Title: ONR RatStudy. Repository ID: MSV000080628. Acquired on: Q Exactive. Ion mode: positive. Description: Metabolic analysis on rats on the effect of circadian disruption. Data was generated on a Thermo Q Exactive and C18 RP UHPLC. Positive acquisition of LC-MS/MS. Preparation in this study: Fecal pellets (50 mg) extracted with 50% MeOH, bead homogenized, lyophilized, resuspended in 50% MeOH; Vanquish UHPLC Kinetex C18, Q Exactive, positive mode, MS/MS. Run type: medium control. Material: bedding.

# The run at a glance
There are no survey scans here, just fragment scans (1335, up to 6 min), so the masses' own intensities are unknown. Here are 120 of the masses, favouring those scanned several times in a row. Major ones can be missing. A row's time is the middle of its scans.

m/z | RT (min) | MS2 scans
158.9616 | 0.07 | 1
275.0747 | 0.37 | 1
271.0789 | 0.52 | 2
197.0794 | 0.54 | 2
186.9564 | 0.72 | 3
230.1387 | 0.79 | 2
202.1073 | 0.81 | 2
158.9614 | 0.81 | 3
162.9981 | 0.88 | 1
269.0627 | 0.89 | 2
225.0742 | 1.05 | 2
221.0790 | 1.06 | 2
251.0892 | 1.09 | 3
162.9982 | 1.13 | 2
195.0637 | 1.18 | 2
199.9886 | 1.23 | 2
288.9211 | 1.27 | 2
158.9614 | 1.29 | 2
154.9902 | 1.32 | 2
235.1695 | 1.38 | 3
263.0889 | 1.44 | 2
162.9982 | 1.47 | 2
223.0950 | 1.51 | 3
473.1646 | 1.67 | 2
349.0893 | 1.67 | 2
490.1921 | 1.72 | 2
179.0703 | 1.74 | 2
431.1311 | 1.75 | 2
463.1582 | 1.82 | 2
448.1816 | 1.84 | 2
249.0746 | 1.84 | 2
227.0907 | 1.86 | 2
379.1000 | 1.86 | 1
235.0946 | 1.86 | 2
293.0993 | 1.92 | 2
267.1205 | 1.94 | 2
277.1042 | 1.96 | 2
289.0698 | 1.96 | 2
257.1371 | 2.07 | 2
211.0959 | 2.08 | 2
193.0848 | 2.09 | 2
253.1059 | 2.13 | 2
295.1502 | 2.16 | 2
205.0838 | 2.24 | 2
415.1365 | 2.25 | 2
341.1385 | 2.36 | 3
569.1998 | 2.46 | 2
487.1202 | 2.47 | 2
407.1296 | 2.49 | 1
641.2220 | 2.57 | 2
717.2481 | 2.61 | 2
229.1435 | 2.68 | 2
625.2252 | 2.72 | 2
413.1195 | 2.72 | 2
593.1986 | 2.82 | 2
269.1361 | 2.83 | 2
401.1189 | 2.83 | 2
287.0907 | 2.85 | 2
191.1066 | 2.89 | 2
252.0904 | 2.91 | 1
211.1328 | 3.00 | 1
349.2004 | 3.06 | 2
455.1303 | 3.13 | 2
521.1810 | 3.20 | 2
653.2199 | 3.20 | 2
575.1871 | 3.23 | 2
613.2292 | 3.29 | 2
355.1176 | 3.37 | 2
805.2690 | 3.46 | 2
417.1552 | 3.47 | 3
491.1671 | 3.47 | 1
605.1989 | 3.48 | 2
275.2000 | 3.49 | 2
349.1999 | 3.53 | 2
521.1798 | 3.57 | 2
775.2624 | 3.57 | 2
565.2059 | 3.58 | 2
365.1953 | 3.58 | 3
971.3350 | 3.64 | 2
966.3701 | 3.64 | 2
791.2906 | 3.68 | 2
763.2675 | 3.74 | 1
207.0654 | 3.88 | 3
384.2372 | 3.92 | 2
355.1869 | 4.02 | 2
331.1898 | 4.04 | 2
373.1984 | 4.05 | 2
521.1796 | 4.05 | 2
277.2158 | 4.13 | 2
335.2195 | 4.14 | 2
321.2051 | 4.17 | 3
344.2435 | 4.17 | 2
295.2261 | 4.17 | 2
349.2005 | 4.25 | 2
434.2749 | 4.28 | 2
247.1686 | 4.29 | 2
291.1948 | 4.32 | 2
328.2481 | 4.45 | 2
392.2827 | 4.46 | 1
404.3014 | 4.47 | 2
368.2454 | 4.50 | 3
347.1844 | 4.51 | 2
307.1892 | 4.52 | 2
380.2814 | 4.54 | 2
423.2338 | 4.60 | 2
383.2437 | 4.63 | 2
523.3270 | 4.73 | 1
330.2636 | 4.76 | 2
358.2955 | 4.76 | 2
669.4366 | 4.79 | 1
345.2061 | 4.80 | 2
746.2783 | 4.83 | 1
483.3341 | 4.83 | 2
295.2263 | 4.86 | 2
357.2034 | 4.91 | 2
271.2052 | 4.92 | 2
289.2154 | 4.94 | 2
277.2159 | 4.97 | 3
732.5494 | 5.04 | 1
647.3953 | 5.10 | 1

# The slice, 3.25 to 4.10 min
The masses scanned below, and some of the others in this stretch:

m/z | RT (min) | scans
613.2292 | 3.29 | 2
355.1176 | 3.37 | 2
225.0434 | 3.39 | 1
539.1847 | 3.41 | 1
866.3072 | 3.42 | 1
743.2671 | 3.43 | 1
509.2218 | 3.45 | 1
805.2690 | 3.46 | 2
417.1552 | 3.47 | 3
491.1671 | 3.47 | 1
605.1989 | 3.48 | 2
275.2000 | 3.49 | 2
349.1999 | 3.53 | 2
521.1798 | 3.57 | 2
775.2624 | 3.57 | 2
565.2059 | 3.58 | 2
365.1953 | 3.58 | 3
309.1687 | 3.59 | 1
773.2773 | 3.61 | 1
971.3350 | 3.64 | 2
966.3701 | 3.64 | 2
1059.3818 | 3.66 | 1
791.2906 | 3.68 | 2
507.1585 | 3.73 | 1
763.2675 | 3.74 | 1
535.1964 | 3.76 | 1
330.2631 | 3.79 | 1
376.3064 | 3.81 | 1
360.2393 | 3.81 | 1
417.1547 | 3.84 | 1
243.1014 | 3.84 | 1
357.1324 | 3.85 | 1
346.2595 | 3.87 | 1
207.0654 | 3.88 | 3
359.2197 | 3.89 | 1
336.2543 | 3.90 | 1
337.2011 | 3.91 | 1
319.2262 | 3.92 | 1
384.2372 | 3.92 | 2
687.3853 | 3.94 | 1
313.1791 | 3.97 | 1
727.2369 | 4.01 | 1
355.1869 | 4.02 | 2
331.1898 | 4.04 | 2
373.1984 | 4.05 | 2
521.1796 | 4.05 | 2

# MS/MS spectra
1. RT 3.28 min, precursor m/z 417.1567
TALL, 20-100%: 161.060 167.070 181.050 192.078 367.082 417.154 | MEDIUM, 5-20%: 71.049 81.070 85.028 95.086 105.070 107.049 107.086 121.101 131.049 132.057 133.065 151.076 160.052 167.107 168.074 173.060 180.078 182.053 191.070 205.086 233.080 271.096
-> Tentative composition C22H25O8+. This scan alone may not settle the call. Estimated probability 0.60.
Fragment ions: 417.154: precursor; 271.096: C16H15O4+ (C6H10O4 lost); 233.080: C13H13O4+ (C9H12O4 lost); 205.086: C12H13O3+; 192.078: C11H12O3+•; 191.070: C11H11O3+; 181.050: C9H9O4+; 173.060: C11H9O2+; 167.107: C10H15O2+; 167.070: C9H11O3+; 161.060: C10H9O2+; 160.052: C10H8O2+•; 151.076: C9H11O2+; 133.065: C9H9O+; 132.057: C9H8O+•; 131.049: C9H7O+; 121.101: C9H13+; 107.086: C8H11+; 107.049: C7H7O+; 105.070: C8H9+; 95.086: C7H11+; 85.028: C4H5O2+; 81.070: C6H9+; 71.049: C4H7O+
Possible structures for C22H26O9 [M+H-H2O]+ (probability): Ciwujiatone, COc1cc(C(=O)C2COC(c3cc(OC)c(O)c(OC)c3)C2CO)cc(OC)c1O: 0.31; other: 0.69

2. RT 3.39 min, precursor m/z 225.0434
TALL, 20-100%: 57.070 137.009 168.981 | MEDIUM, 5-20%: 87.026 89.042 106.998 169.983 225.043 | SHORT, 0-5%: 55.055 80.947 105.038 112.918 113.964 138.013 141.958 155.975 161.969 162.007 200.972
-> Tentative composition C8H17OS3+. Estimated probability 0.68.
Fragment ions: 225.043: precursor; 168.981: C4H9OS3+ (C4H8 lost); 137.009: C4H9OS2+ (C4H8S lost); 106.998: C3H7S2+ (C5H10OS lost); 89.042: C4H9S+ (C4H8OS2 lost); 87.026: C4H7S+ (C4H10OS2 lost); 57.070: C4H9+ (C4H8OS3 lost); 55.055: C4H7+ (C4H10OS3 lost)
Possible structures for C8H16OS3 [M+H]+ (probability): CC1(C)CS(=O)CC(C)(C)SS1 (in silico): 0.08; Foetisulfide A, CCC(C)SSCC=C[S+](C)[O-]: 0.05; CC1(C)CS(=O)C(C)(C)CSS1 (in silico): 0.04; CC1(C)CSSCC(C)(C)S1=O (in silico): 0.03; other: 0.80

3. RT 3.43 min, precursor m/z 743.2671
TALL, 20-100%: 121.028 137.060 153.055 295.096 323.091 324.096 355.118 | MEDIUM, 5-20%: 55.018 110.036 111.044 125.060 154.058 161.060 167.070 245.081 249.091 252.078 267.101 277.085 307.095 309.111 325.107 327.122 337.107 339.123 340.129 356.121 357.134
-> Tentative composition C41H43O13+. Another ion of the same compound would help confirm this. Estimated probability 0.56.
Fragment ions: 357.134: C20H21O6+; 355.118: C20H19O6+; 339.123: C20H19O5+; 337.107: C20H17O5+; 327.122: C19H19O5+; 325.107: C19H17O5+; 323.091: C19H15O5+; 309.111: C19H17O4+; 295.096: C18H15O4+; 277.085: C18H13O3+; 267.101: C17H15O3+; 249.091: C17H13O2+; 245.081: C14H13O4+; 167.070: C9H11O3+; 161.060: C10H9O2+; 153.055: C8H9O3+; 137.060: C8H9O2+; 125.060: C7H9O2+; 121.028: C7H5O2+; 111.044: C6H7O2+; 55.018: C3H3O+

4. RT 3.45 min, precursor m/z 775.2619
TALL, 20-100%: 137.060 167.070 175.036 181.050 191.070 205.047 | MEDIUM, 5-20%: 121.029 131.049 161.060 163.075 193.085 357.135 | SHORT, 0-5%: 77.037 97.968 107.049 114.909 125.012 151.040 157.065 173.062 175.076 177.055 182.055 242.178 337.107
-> Likely COc1cc(C(O)C(CO)Oc2c(OC)cc(C3OCC(C(O)c4cc(OC)c(O)c(OC)c4)C3COC(=O)c3ccc(O)cc3)cc2OC)ccc1O (C39H44O15, [M+Na]+). Estimated probability 0.73.
Fragment ions: 357.135: C20H21O6+; 337.107: C20H17O5+; 205.047: C9H10NaO4+; 193.085: C11H13O3+; 191.070: C11H11O3+; 181.050: C9H9O4+; 177.055: C10H9O3+; 175.076: C11H11O2+; 175.036: C8H8NaO3+; 167.070: C9H11O3+; 163.075: C10H11O2+; 161.060: C10H9O2+; 157.065: C11H9O+; 151.040: C8H7O3+; 137.060: C8H9O2+; 131.049: C9H7O+; 121.029: C7H5O2+; 107.049: C7H7O+
Possible structures for C39H44O15 [M+Na]+ (probability): COc1cc(C(O)C(CO)Oc2c(OC)cc(C3OCC(C(O)c4cc(OC)c(O)c(OC)c4)C3COC(=O)c3ccc(O)cc3)cc2OC)ccc1O: 0.73; other: 0.27

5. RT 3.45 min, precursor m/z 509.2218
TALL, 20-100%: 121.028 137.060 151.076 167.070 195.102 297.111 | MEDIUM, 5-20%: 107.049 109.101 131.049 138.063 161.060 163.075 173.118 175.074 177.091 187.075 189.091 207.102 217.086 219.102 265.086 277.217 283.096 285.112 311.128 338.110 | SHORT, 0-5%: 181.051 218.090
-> Fragments with one fitting formula: 173.118 C9H17O3+, 109.101 C8H13+.

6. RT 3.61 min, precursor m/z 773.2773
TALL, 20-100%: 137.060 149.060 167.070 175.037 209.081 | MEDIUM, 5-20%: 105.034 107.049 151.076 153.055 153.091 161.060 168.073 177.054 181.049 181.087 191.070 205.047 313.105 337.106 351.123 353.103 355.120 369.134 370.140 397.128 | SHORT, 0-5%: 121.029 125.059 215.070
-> Tentative composition C42H45O14+. Estimated probability 0.81.
Fragment ions: 397.128: C22H21O7+; 369.134: C21H21O6+; 355.120: C20H19O6+; 353.103: C20H17O6+; 351.123: C21H19O5+; 337.106: C20H17O5+; 313.105: C18H17O5+; 215.070: C13H11O3+; 209.081: C11H13O4+; 191.070: C11H11O3+; 181.087: C10H13O3+; 181.049: C9H9O4+; 177.054: C10H9O3+; 167.070: C9H11O3+; 161.060: C10H9O2+; 153.091: C9H13O2+; 153.055: C8H9O3+; 151.076: C9H11O2+; 149.060: C9H9O2+; 137.060: C8H9O2+; 125.059: C7H9O2+; 121.029: C7H5O2+; 107.049: C7H7O+; 105.034: C7H5O+

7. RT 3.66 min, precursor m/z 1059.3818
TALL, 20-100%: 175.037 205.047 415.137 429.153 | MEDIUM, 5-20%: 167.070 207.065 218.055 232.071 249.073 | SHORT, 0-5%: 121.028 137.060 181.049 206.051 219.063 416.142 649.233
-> Tentative composition C53H64NaO21+. Estimated probability 0.58.
Fragment ions: 249.073: C11H14NaO5+; 218.055: C10H11NaO4+•; 207.065: C11H11O4+; 205.047: C9H10NaO4+; 175.037: C8H8NaO3+; 167.070: C9H11O3+

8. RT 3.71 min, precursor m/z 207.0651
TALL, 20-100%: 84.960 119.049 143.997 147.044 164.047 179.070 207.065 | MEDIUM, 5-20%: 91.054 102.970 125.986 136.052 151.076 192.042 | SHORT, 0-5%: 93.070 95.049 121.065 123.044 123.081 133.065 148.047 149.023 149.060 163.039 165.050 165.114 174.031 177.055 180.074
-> Tentative composition C11H11O4+. Estimated probability 0.71.
Fragment ions: 207.065: precursor; 192.042: C10H8O4+•; 179.070: C10H11O3+ (CO lost); 177.055: C10H9O3+ (CH2O lost); 164.047: C9H8O3+•; 163.039: C9H7O3+ (C2H4O lost); 151.076: C9H11O2+ (C2O2 lost); 149.060: C9H9O2+ (C2H2O2 lost); 149.023: C8H5O3+ (C3H6O lost); 147.044: C9H7O2+ (C2H4O2 lost); 136.052: C8H8O2+•; 133.065: C9H9O+ (C2H2O3 lost); 123.081: C8H11O+ (C3O3 lost); 123.044: C7H7O2+ (C4H4O2 lost); 121.065: C8H9O+ (C3H2O3 lost); 119.049: C8H7O+ (C3H4O3 lost); 91.054: C7H7+ (C4H4O4 lost)

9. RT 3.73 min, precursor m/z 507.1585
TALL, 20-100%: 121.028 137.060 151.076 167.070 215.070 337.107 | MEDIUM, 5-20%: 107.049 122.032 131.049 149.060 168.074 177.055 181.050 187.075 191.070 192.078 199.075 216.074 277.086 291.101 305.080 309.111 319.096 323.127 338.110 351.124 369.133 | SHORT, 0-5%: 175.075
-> Reads as calcium adduct ion (CaC17H31N4O11+). Estimated probability 0.56.

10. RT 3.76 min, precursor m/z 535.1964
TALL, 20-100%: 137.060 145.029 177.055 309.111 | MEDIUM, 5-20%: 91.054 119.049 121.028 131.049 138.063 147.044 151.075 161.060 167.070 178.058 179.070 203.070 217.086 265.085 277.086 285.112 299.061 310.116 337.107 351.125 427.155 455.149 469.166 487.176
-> C30H31O9+; most likely C30H30O9 as [M+H]+. No structure assigned. Estimated probability 0.81.
Fragment ions: 487.176: C29H27O7+ (CH4O2 lost); 469.166: C29H25O6+; 455.149: C28H23O6+; 427.155: C27H23O5+ (C3H8O4 lost); 351.125: C21H19O5+ (C9H12O4 lost); 337.107: C20H17O5+ (C10H14O4 lost); 309.111: C19H17O4+; 285.112: C17H17O4+; 277.086: C18H13O3+; 265.085: C17H13O3+; 217.086: C13H13O3+; 203.070: C12H11O3+; 179.070: C10H11O3+; 177.055: C10H9O3+; 167.070: C9H11O3+; 161.060: C10H9O2+; 151.075: C9H11O2+; 147.044: C9H7O2+; 145.029: C9H5O2+; 137.060: C8H9O2+; 131.049: C9H7O+; 121.028: C7H5O2+; 119.049: C8H7O+; 91.054: C7H7+
Possible structures for C30H30O9 [M+H]+ (probability): COC(=O)C=Cc1ccc(OC(CO)C(Oc2ccc(C=CC(=O)OC)cc2)c2ccc(O)c(OC)c2)cc1: 0.17; other: 0.83

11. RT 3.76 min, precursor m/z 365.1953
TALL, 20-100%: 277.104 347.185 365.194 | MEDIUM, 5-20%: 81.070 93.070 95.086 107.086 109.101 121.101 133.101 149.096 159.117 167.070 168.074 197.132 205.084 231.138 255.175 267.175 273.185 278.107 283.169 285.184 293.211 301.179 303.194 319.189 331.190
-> C20H29O6+; most likely C20H28O6 as [M+H]+. No structure assigned. This scan alone may not settle the call. Estimated probability 0.75.
Fragment ions: 365.194: precursor; 347.185: C20H27O5+ (H2O lost); 319.189: C19H27O4+ (CH2O2 lost); 301.179: C19H25O3+ (CH2O2 + H2O lost); 293.211: C18H29O3+ (C2O3 lost); 285.184: C19H25O2+ (CH4O4 lost); 283.169: C19H23O2+; 273.185: C18H25O2+ (C2H4O4 lost); 267.175: C19H23O+; 255.175: C18H23O+ (C2H6O5 lost); 231.138: C15H19O2+ (C5H10O4 lost); 197.132: C15H17+ (C5H12O6 lost); 167.070: C9H11O3+ (C11H18O3 lost); 159.117: C12H15+; 149.096: C10H13O+; 133.101: C10H13+; 121.101: C9H13+; 109.101: C8H13+; 107.086: C8H11+; 95.086: C7H11+; 93.070: C7H9+; 81.070: C6H9+

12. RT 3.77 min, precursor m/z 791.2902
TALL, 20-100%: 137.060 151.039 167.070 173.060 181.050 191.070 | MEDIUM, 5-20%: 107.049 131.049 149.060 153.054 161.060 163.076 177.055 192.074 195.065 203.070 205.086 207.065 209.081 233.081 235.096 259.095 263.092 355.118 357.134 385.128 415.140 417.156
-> Tentative composition C42H47O15+. Estimated probability 0.83.
Fragment ions: 417.156: C22H25O8+; 415.140: C22H23O8+; 385.128: C21H21O7+; 357.134: C20H21O6+; 355.118: C20H19O6+; 263.092: C14H15O5+; 259.095: C15H15O4+; 235.096: C13H15O4+; 233.081: C13H13O4+; 209.081: C11H13O4+; 207.065: C11H11O4+; 205.086: C12H13O3+; 203.070: C12H11O3+; 195.065: C10H11O4+; 191.070: C11H11O3+; 181.050: C9H9O4+; 177.055: C10H9O3+; 173.060: C11H9O2+; 167.070: C9H11O3+; 163.076: C10H11O2+; 161.060: C10H9O2+; 153.054: C8H9O3+; 151.039: C8H7O3+; 149.060: C9H9O2+; 137.060: C8H9O2+; 131.049: C9H7O+; 107.049: C7H7O+

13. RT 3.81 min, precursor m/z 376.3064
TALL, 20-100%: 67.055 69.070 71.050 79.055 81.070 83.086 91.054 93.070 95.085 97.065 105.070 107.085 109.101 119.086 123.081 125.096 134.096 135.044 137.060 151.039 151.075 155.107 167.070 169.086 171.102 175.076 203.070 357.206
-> Ranked ion formulas (unconfirmed): C20H42NO5+, score 0.70. Top candidate: [M+NH4]+ of C20H38O5. Under C20H42NO5+: fragment formulas: 171.102 C9H15O3+, 169.086 C9H13O3+, 167.070 C9H11O3+, 155.107 C9H15O2+, 151.075 C9H11O2+, 137.060 C8H9O2+, 135.044 C8H7O2+, 125.096 C8H13O+, 123.081 C8H11O+, 119.086 C9H11+, 109.101 C8H13+, 107.085 C8H11+, 105.070 C8H9+, 97.065 C6H9O+, 95.085 C7H11+, 93.070 C7H9+, 91.054 C7H7+, 83.086 C6H11+, 81.070 C6H9+, 79.055 C6H7+, 71.050 C4H7O+, 69.070 C5H9+, 67.055 C5H7+.

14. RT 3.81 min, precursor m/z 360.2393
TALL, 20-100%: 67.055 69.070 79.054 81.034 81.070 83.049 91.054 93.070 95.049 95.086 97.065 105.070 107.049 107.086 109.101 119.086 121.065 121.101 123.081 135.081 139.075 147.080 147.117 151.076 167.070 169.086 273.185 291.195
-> C18H34NO6+; most likely C18H30O6 as [M+NH4]+. No structure assigned. Estimated probability 0.75.
Fragment ions: 169.086: C9H13O3+ (C9H21NO3 lost); 167.070: C9H11O3+; 151.076: C9H11O2+; 147.117: C11H15+; 147.080: C10H11O+; 139.075: C8H11O2+; 135.081: C9H11O+; 123.081: C8H11O+; 121.101: C9H13+; 121.065: C8H9O+; 119.086: C9H11+; 109.101: C8H13+; 107.086: C8H11+; 107.049: C7H7O+; 105.070: C8H9+; 97.065: C6H9O+; 95.086: C7H11+; 95.049: C6H7O+; 93.070: C7H9+; 91.054: C7H7+; 83.049: C5H7O+; 81.070: C6H9+; 81.034: C5H5O+; 79.054: C6H7+; 69.070: C5H9+; 67.055: C5H7+

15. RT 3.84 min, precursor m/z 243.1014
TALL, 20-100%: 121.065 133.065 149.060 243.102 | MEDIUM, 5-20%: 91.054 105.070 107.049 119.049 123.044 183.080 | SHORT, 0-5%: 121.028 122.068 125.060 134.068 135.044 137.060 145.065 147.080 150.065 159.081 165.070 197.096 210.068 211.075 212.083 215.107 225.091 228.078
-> Likely Pinostilbene, COc1cc(O)cc(C=Cc2ccc(O)cc2)c1 or a close isomer (C15H14O3, [M+H]+). Estimated probability 0.79. Likely class: Stilbenes.
Fragment ions: 243.102: precursor; 228.078: C14H12O3+•; 225.091: C15H13O2+ (H2O lost); 215.107: C14H15O2+ (CO lost); 211.075: C14H11O2+ (CH4O lost); 197.096: C14H13O+ (CH2O2 lost); 183.080: C13H11O+ (C2H4O2 lost); 165.070: C13H9+ (C2H6O3 lost); 159.081: C11H11O+ (C4H4O2 lost); 149.060: C9H9O2+ (C6H6O lost); 147.080: C10H11O+ (C5H4O2 lost); 145.065: C10H9O+ (C5H6O2 lost); 137.060: C8H9O2+ (C7H6O lost); 135.044: C8H7O2+ (C7H8O lost); 133.065: C9H9O+ (C6H6O2 lost); 125.060: C7H9O2+ (C8H6O lost); 123.044: C7H7O2+ (C8H8O lost); 121.065: C8H9O+ (C7H6O2 lost); 121.028: C7H5O2+ (C8H10O lost); 119.049: C8H7O+ (C7H8O2 lost); 107.049: C7H7O+ (C8H8O2 lost); 105.070: C8H9+ (C7H6O3 lost); 91.054: C7H7+ (C8H8O3 lost)
Possible structures for C15H14O3 [M+H]+ (probability): Pinostilbene, COc1cc(O)cc(C=Cc2ccc(O)cc2)c1: 0.37; 3-[2-(2-hydroxyphenyl)ethenyl]-5-methoxyphenol, COc1cc(O)cc(C=Cc2ccccc2O)c1: 0.11; Desoxyrhapontigenin, COc1ccc(C=Cc2cc(O)cc(O)c2)cc1: 0.05; 3-[(E)-2-(3-hydroxyphenyl)ethenyl]-5-methoxyphenol, COc1cc(O)cc(C=Cc2cccc(O)c2)c1: 0.03; other: 0.44

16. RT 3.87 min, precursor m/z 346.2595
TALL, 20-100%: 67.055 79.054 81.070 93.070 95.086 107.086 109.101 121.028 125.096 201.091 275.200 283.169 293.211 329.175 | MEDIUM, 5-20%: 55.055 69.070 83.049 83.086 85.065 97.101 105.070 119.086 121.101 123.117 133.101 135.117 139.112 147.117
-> C18H36NO5+; most likely C18H32O5 as [M+NH4]+. No structure assigned. Estimated probability 0.94.
Fragment ions: 293.211: C18H29O3+ (2 H2O + NH3 lost); 275.200: C18H27O2+; 147.117: C11H15+; 139.112: C9H15O+; 135.117: C10H15+; 133.101: C10H13+; 125.096: C8H13O+; 123.117: C9H15+; 121.101: C9H13+; 121.028: C7H5O2+; 119.086: C9H11+; 109.101: C8H13+; 107.086: C8H11+; 105.070: C8H9+; 97.101: C7H13+; 95.086: C7H11+; 93.070: C7H9+; 85.065: C5H9O+; 83.086: C6H11+; 83.049: C5H7O+; 81.070: C6H9+; 79.054: C6H7+; 69.070: C5H9+

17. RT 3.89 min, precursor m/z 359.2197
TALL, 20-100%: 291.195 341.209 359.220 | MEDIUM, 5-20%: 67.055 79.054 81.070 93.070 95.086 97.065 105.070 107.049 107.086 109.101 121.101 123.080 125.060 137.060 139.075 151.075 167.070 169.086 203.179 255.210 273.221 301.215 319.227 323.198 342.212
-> Tentative composition C22H31O4+. The call may need more than this one scan. Estimated probability 0.57.
Fragment ions: 359.220: precursor; 301.215: C20H29O2+ (C2H2O2 lost); 291.195: C18H27O3+ (C4H4O lost); 273.221: C19H29O+ (C3H2O3 lost); 255.210: C19H27+ (C3H4O4 lost); 203.179: C15H23+ (C7H8O4 lost); 169.086: C9H13O3+ (C13H18O lost); 167.070: C9H11O3+ (C13H20O lost); 151.075: C9H11O2+; 139.075: C8H11O2+; 137.060: C8H9O2+; 125.060: C7H9O2+; 123.080: C8H11O+; 121.101: C9H13+; 109.101: C8H13+; 107.086: C8H11+; 107.049: C7H7O+; 105.070: C8H9+; 97.065: C6H9O+; 95.086: C7H11+; 93.070: C7H9+; 81.070: C6H9+; 79.054: C6H7+; 67.055: C5H7+

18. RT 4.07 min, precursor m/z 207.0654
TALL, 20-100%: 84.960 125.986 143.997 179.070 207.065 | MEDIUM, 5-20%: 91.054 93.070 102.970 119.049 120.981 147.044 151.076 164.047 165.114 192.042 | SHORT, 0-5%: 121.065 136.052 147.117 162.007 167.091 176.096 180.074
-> Tentative composition C11H11O4+. Some main peaks are unassigned, so the spectrum may be mixed.

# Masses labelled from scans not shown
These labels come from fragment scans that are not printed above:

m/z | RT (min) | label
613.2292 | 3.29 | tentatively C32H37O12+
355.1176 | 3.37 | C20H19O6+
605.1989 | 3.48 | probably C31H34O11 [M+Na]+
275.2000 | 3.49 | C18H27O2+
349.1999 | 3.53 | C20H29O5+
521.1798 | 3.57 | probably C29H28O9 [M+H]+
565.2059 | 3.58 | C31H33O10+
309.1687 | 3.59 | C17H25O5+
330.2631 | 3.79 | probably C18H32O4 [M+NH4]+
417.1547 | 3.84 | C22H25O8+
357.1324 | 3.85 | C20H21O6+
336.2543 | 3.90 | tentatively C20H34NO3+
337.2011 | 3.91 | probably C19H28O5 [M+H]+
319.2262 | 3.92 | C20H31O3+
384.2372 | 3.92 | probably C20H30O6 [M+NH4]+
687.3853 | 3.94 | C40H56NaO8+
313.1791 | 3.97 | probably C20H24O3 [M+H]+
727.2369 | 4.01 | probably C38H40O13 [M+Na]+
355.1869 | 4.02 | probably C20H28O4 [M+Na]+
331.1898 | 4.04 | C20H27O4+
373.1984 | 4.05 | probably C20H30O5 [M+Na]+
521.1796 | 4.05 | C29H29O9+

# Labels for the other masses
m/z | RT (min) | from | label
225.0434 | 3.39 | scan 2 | tentatively C8H17OS3+
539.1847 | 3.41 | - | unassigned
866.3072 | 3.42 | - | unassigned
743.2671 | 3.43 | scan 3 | tentatively C41H43O13+
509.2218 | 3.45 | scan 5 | unassigned
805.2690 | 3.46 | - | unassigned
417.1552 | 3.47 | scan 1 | tentatively C22H25O8+
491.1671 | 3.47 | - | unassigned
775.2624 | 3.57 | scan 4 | likely COc1cc(C(O)C(CO)Oc2c(OC)cc(C3OCC(C(O)c4cc(OC)c(O)c(OC)c4)C3COC(=O)c3ccc(O)cc3)cc2OC)ccc1O, C39H44O15 [M+Na]+
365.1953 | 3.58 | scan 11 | probably C20H28O6 [M+H]+
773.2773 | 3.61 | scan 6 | tentatively C42H45O14+
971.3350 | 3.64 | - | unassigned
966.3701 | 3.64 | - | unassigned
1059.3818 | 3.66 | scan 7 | tentatively C53H64NaO21+
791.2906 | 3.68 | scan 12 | tentatively C42H47O15+
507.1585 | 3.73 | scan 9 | probably a calcium adduct ion
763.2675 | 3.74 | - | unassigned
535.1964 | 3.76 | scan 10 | probably C30H30O9 [M+H]+
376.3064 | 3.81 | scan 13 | unassigned
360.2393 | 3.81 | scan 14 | probably C18H30O6 [M+NH4]+
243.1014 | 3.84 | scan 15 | likely Pinostilbene or an isomer, C15H14O3 [M+H]+
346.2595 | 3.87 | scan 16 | probably C18H32O5 [M+NH4]+
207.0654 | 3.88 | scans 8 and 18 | tentatively C11H11O4+
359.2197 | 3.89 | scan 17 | tentatively C22H31O4+